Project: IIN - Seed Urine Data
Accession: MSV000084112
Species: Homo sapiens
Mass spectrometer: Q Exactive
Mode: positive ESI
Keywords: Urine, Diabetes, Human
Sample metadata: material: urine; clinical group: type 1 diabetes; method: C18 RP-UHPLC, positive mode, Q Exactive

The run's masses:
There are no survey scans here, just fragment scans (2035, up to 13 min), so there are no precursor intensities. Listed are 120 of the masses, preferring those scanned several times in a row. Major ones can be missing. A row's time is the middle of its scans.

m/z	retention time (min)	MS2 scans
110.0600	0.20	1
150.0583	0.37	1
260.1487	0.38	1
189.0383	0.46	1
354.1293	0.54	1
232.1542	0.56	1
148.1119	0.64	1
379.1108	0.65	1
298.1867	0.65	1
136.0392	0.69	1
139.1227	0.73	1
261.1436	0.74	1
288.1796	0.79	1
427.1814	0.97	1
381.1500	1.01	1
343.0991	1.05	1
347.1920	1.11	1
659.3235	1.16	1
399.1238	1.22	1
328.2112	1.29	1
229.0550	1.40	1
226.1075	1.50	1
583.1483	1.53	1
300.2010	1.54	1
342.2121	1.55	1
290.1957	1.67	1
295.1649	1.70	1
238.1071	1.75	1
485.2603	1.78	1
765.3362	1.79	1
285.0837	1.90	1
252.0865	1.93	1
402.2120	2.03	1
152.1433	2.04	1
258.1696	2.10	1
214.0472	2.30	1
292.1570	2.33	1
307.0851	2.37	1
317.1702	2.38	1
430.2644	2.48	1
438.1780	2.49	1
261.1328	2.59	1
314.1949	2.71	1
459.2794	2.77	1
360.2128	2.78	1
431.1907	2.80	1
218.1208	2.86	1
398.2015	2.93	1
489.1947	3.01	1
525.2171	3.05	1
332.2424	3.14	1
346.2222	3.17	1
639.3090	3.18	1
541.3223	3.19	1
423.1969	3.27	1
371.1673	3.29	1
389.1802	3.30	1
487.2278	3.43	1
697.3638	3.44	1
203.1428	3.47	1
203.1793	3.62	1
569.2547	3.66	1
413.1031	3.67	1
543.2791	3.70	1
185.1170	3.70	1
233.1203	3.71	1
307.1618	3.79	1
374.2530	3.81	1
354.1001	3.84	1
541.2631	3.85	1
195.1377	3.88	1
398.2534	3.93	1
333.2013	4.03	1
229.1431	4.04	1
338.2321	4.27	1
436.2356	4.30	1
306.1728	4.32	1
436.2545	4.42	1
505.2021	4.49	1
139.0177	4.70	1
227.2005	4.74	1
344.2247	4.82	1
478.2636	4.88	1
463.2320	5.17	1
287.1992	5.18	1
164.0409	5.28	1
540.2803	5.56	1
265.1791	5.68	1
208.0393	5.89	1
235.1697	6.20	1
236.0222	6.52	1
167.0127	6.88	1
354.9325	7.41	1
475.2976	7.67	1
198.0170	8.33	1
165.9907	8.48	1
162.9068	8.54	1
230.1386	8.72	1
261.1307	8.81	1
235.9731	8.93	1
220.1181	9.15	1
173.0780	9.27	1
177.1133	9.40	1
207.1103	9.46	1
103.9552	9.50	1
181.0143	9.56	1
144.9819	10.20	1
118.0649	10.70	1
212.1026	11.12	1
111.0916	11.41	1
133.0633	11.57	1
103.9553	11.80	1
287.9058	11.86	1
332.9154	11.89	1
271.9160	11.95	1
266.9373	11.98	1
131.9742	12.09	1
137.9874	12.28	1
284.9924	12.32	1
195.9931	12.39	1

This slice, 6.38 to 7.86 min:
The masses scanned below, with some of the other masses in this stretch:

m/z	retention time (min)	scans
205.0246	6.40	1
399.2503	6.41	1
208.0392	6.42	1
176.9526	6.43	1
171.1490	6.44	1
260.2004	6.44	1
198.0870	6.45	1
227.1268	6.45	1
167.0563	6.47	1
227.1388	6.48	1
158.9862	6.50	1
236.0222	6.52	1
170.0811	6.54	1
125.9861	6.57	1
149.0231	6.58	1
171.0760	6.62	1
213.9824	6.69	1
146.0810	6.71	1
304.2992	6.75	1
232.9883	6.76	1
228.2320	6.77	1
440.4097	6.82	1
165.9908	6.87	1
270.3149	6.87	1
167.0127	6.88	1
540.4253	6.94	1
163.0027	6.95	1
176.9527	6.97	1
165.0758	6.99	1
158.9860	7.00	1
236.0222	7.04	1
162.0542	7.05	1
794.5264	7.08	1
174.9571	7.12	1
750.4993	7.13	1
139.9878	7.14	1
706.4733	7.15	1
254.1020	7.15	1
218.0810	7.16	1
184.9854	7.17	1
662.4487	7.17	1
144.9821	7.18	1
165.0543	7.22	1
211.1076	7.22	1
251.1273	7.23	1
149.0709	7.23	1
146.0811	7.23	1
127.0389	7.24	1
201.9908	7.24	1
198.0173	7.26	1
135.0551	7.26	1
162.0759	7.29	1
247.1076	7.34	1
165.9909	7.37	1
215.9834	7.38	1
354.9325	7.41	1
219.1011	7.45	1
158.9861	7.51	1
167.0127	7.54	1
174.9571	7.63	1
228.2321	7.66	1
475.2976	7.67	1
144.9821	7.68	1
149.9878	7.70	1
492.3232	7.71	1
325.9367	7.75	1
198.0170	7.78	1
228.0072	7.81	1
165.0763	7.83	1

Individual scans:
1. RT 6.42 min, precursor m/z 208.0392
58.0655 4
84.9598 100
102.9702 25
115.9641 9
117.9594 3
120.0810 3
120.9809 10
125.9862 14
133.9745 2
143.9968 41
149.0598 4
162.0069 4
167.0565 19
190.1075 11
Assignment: Reads as calcium adduct ion (CaC7H10N3O2+). (p = 0.80)

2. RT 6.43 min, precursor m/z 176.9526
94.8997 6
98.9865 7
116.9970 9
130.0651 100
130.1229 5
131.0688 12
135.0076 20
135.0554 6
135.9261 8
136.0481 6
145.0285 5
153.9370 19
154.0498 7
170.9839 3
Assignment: No annotation.

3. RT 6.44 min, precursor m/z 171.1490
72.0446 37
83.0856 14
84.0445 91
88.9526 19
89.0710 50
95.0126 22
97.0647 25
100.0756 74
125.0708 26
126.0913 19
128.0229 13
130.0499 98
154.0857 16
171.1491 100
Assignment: Ion C9H19N2O+, likely [M+H]+ of C9H18N2O; structure open. (p = 0.87).
Peak formulas, by exact mass:
171.1491: precursor
126.0913: C7H12NO+ (loss of C2H7N)
100.0756: C5H10NO+ (loss of C4H9N)
97.0647: C6H9O+ (loss of C3H10N2)
89.0710: C3H9N2O+ (loss of C6H10)
84.0445: C4H6NO+ (loss of C5H13N)
83.0856: C6H11+ (loss of C3H8N2O)
72.0446: C3H6NO+ (loss of C6H13N)

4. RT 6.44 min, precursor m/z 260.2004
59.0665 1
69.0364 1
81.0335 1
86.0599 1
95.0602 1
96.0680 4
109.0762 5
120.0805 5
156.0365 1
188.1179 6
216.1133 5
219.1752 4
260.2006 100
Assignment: Tentative composition C17H26NO+. This scan alone may not settle the call.

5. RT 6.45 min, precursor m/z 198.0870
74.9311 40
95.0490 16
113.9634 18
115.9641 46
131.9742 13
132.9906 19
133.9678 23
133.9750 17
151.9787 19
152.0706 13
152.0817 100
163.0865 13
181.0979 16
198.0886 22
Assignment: Tentative composition C8H12N3O3+. Much of the strong signal is not assigned to this ion.

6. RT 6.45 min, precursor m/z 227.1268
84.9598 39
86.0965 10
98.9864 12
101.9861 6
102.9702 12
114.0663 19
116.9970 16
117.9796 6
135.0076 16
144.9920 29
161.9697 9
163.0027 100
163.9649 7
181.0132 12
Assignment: Low-mass fragments fit 114.0663 C4H8N3O+, 86.0965 C5H12N+.

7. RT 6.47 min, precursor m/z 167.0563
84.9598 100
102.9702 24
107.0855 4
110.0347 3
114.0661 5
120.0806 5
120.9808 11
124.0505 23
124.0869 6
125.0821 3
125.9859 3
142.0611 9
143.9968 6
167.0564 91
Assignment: Ion C6H7N4O2+, likely [M+H]+ of C6H6N4O2; structure open. Much of the strong signal is not assigned to this ion.

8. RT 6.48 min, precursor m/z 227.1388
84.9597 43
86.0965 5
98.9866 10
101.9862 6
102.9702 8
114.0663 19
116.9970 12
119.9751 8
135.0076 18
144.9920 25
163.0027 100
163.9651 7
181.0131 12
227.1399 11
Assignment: Tentative composition C11H19N2O3+. This spectrum alone may not be enough to confirm it. Much of the strong signal is not assigned to this ion.

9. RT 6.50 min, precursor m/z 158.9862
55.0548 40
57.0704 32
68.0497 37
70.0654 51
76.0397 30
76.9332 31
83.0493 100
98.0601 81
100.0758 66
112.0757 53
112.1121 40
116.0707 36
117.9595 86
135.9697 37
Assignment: Likely inorganic or metal-containing ion. This scan alone may not settle the call. (p = 0.67)

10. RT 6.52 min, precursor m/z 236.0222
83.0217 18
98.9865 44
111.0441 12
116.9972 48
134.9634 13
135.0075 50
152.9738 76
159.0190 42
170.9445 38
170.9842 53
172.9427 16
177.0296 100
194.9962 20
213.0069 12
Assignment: Reads as calcium adduct ion (CaC7H8N4O3+). (p = 0.57)

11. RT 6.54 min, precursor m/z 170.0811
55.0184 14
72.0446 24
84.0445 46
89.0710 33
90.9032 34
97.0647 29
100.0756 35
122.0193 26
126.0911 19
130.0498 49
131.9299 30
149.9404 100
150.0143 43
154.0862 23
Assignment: Ion formula C8H12NO3+; adduct and structure open. This scan alone may not settle the call. Much of the strong signal is not assigned to this ion.

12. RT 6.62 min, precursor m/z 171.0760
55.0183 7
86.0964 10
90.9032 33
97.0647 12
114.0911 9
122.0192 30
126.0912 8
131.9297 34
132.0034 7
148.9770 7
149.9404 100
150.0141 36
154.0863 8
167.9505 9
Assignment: Tentative composition C7H11N2O3+. Another ion of the same compound would help confirm this. Much of the strong signal is not assigned to this ion.

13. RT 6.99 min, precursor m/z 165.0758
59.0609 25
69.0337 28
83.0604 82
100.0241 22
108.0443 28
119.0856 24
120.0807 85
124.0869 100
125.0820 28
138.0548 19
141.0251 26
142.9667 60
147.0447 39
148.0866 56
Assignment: Low-mass fragments fit 125.0820 C5H9N4+, 108.0443 C6H6NO+, 83.0604 C4H7N2+, 59.0609 C2H7N2+.

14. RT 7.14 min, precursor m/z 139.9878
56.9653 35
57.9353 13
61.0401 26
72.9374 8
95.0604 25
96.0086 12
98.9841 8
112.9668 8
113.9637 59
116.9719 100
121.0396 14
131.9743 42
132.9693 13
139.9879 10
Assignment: Likely inorganic or metal-containing ion. This scan alone may not settle the call. (p = 0.78)

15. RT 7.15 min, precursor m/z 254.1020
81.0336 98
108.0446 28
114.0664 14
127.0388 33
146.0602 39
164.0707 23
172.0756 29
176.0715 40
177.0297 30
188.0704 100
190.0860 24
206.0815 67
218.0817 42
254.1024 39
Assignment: Reads as calcium adduct ion (CaC6H20N3O5+). (p = 0.61)

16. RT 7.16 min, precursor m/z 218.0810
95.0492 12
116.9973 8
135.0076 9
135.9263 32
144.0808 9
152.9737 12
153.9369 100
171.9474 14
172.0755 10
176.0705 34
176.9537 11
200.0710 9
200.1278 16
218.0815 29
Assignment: Tentative composition C12H12NO3+. This spectrum alone may not be enough to confirm it. Much of the strong signal is not assigned to this ion.

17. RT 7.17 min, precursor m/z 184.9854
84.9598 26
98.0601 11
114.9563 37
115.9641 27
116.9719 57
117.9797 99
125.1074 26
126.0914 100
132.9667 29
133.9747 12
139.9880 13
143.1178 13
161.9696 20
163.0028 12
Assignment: Likely inorganic or metal-containing ion. (p = 0.80)

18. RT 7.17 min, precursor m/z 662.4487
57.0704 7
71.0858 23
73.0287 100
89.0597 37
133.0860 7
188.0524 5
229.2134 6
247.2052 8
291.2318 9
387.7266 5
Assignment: Ion C34H64NO11+, likely [M+NH4]+ of C34H60O11; structure open. (p = 0.90). Class: Benzene and substituted derivatives.
Peak formulas, by exact mass:
291.2318: C19H31O2+
247.2052: C17H27O+
133.0860: C6H13O3+
89.0597: C4H9O2+
73.0287: C3H5O2+
71.0858: C5H11+
57.0704: C4H9+
Structure candidates for C34H60O11 [M+NH4]+, most likely first:
14% CCCCCCCCCc1ccc(OCCOCCOCCOCCOCCOCCOCCOCCOCCOC=O)cc1 (in silico)
13% CCCCCCCCCc1ccc(OCCOCCOCCOCCOCCOCCOCCOCCOCCC(=O)O)cc1
5% CCCCCCCCCc1ccc(OCCOCCOCCOCCOCCOCCOCCOCCOCC(=O)OC)cc1
68% not listed

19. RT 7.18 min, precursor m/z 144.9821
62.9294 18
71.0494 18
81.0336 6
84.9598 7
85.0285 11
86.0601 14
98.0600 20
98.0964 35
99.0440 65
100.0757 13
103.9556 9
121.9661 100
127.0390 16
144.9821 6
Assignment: Likely inorganic or metal-containing ion. This scan alone may not settle the call. (p = 0.78)

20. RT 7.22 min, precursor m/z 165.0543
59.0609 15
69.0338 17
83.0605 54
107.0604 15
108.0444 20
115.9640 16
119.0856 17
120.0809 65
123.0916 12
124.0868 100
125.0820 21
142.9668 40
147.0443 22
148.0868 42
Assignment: Mass differences fit H2O to 147.0443. Low-mass fragments fit 108.0444 C6H6NO+, 107.0604 C6H7N2+, 83.0605 C4H7N2+, 69.0338 C4H5O+, 59.0609 C2H7N2+.

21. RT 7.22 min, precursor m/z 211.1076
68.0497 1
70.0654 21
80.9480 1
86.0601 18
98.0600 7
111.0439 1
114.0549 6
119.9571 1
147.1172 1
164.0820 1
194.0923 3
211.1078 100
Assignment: Tentatively Cyclic-Pro-hyp, O=C1C2CC(O)CN2C(=O)C2CCCN12 or a related isomer (C10H14N2O3, [M+H]+). (p = 0.61). Class: Carboxylic acids and derivatives.
Peak formulas, by exact mass:
211.1078: precursor
114.0549: C5H8NO2+ (loss of C5H7NO)
98.0600: C5H8NO+
86.0601: C4H8NO+
70.0654: C4H8N+
68.0497: C4H6N+

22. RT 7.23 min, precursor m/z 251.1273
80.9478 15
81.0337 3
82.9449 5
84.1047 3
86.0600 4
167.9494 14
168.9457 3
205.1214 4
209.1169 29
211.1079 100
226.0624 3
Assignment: Tentative composition C14H19O4+. This spectrum alone may not be enough to confirm it. Much of the strong signal is not assigned to this ion.

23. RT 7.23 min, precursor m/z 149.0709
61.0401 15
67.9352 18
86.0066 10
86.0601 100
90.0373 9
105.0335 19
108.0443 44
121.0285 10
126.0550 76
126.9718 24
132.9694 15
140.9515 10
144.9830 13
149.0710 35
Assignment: Tentative composition C8H9N2O+.

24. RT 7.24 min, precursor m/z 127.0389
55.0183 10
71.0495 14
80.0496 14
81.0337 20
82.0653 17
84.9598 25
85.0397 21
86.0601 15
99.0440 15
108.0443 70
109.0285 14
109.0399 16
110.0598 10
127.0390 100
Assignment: Mass differences fit H2O to 109.0285, CO to 99.0440, CH2O2 to 81.0337. Low-mass fragments fit 109.0285 C6H5O2+, 99.0440 C5H7O2+, 85.0397 C3H5N2O+, 81.0337 C5H5O+, 71.0495 C4H7O+, 55.0183 C3H3O+.

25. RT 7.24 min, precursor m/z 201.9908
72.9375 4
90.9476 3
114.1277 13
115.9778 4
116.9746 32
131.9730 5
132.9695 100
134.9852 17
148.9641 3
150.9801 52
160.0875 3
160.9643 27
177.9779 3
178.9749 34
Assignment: Likely inorganic or metal-containing ion. (p = 0.80)

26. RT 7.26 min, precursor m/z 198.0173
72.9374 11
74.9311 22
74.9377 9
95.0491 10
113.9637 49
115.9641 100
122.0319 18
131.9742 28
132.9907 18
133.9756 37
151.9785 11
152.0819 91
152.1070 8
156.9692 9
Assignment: Likely inorganic or metal-containing ion. This scan alone may not settle the call. (p = 0.78)

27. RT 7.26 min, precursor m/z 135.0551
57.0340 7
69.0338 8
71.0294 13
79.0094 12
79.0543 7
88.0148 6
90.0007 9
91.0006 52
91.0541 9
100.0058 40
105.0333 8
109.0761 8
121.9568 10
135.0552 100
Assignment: Tentative composition C7H7N2O+.

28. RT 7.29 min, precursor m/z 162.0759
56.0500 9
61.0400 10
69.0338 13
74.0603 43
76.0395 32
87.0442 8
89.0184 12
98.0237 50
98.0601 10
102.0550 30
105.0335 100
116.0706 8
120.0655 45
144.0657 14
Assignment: Ion C6H12NO4+, likely [M+H]+ of C6H11NO4; structure open. (p = 0.95).
Peak formulas, by exact mass:
144.0657: C6H10NO3+ (loss of H2O)
120.0655: C4H10NO3+ (loss of C2H2O)
116.0706: C5H10NO2+ (loss of CH2O2)
102.0550: C4H8NO2+ (loss of C2H4O2)
98.0601: C5H8NO+ (loss of CH2O2 + H2O)
98.0237: C4H4NO2+
87.0442: C4H7O2+ (loss of C2H5NO2)
76.0395: C2H6NO2+ (loss of C4H6O2)
74.0603: C3H8NO+ (loss of C3H4O3)
69.0338: C4H5O+ (loss of C2H7NO3)
56.0500: C3H6N+
Structure candidates for C6H11NO4 [M+H]+, most likely first:
6% N-acetyl-threonine, CC(=O)NC(C(=O)O)C(C)O
4% 3-hydroxybutyroyl glycine, CC(O)CC(=O)NCC(=O)O
90% not listed

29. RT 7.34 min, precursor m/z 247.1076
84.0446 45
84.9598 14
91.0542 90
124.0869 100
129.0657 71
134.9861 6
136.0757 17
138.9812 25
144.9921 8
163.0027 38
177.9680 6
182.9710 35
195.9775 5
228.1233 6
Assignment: Ion formula C13H15N2O3+; adduct and structure open. (p = 0.98). Class: Carboxylic acids and derivatives.
Peak formulas, by exact mass:
136.0757: C8H10NO+
129.0657: C5H9N2O2+
91.0542: C7H7+
84.0446: C4H6NO+

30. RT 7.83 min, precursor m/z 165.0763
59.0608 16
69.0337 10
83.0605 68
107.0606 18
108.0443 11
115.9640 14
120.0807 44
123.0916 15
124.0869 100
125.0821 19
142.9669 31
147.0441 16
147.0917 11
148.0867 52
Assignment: Low-mass fragments fit 125.0821 C5H9N4+, 108.0443 C6H6NO+, 107.0606 C6H7N2+, 83.0605 C4H7N2+, 59.0608 C2H7N2+.

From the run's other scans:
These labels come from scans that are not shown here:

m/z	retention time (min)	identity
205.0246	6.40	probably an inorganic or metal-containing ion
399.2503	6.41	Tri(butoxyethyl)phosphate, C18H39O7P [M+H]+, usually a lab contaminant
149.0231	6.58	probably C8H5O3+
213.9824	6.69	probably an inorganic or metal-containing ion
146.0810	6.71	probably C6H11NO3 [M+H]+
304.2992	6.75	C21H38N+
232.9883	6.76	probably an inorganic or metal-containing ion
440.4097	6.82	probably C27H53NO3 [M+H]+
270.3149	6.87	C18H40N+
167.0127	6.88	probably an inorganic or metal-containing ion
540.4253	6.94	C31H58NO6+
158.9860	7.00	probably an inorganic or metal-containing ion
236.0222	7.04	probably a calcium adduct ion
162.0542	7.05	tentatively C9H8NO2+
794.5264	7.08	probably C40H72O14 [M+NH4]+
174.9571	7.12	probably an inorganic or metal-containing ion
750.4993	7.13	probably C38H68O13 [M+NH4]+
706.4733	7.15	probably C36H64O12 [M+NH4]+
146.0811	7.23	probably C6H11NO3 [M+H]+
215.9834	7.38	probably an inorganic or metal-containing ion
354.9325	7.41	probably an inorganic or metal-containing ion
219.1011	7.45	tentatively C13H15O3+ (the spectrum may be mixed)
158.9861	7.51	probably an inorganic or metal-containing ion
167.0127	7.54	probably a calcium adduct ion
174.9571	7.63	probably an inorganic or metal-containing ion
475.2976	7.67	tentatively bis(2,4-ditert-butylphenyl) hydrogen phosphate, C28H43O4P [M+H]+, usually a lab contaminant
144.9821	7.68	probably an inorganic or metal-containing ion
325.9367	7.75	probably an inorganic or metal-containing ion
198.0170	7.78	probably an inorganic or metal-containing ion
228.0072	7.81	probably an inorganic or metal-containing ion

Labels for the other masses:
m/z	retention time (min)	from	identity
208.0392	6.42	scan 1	probably a calcium adduct ion
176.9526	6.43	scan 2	unknown
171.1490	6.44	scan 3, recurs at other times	probably C9H18N2O [M+H]+ (perhaps background, or a peak's tail)
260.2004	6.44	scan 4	tentatively C17H26NO+
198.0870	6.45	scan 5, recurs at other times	tentatively C8H12N3O3+ (the spectrum may be mixed) (perhaps background, or a peak's tail)
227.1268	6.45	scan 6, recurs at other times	unknown (perhaps background, or a peak's tail)
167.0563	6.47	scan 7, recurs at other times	probably C6H6N4O2 [M+H]+ (the spectrum may be mixed) (perhaps background, or a peak's tail)
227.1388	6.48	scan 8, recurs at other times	tentatively C11H19N2O3+ (the spectrum may be mixed) (perhaps background, or a peak's tail)
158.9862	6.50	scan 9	probably an inorganic or metal-containing ion
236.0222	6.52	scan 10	probably a calcium adduct ion
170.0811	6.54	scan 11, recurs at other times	probably C8H12NO3+ (the spectrum may be mixed) (perhaps background, or a peak's tail)
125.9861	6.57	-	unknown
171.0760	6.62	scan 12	tentatively C7H11N2O3+ (the spectrum may be mixed)
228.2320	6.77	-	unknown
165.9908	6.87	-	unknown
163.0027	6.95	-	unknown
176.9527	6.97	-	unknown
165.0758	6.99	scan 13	unknown
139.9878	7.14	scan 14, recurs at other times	probably an inorganic or metal-containing ion (perhaps background, or a peak's tail)
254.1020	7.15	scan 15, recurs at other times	probably a calcium adduct ion (perhaps background, or a peak's tail)
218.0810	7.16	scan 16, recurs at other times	tentatively C12H12NO3+ (the spectrum may be mixed) (perhaps background, or a peak's tail)
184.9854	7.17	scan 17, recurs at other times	probably an inorganic or metal-containing ion (perhaps background, or a peak's tail)
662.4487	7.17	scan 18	probably C34H60O11 [M+NH4]+
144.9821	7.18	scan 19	probably an inorganic or metal-containing ion
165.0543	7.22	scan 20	unknown
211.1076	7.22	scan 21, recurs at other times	tentatively Cyclic-Pro-hyp or an isomer, C10H14N2O3 [M+H]+ (perhaps background, or a peak's tail)
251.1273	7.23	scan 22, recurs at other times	tentatively C14H19O4+ (the spectrum may be mixed) (perhaps background, or a peak's tail)
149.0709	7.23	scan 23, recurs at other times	tentatively C8H9N2O+ (perhaps background, or a peak's tail)
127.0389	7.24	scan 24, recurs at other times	unknown (perhaps background, or a peak's tail)
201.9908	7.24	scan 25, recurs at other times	probably an inorganic or metal-containing ion (perhaps background, or a peak's tail)
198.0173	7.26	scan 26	probably an inorganic or metal-containing ion
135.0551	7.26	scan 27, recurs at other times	tentatively C7H7N2O+ (perhaps background, or a peak's tail)
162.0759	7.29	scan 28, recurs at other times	probably C6H11NO4 [M+H]+ (perhaps background, or a peak's tail)
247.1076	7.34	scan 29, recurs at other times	C13H15N2O3+ (perhaps background, or a peak's tail)
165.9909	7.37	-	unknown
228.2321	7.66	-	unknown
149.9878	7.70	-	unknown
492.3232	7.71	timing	probably [M+NH4]+ of the molecule that gives 475.2976 (C28H43O4P), usually a lab contaminant
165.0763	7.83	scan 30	unknown

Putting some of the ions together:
- At 7.67 min, 2 masses probably come from one molecule, tentatively bis(2,4-ditert-butylphenyl) hydrogen phosphate (C28H43O4P), usually a lab contaminant: 475.2976 [M+H]+ and 492.3232 [M+NH4]+.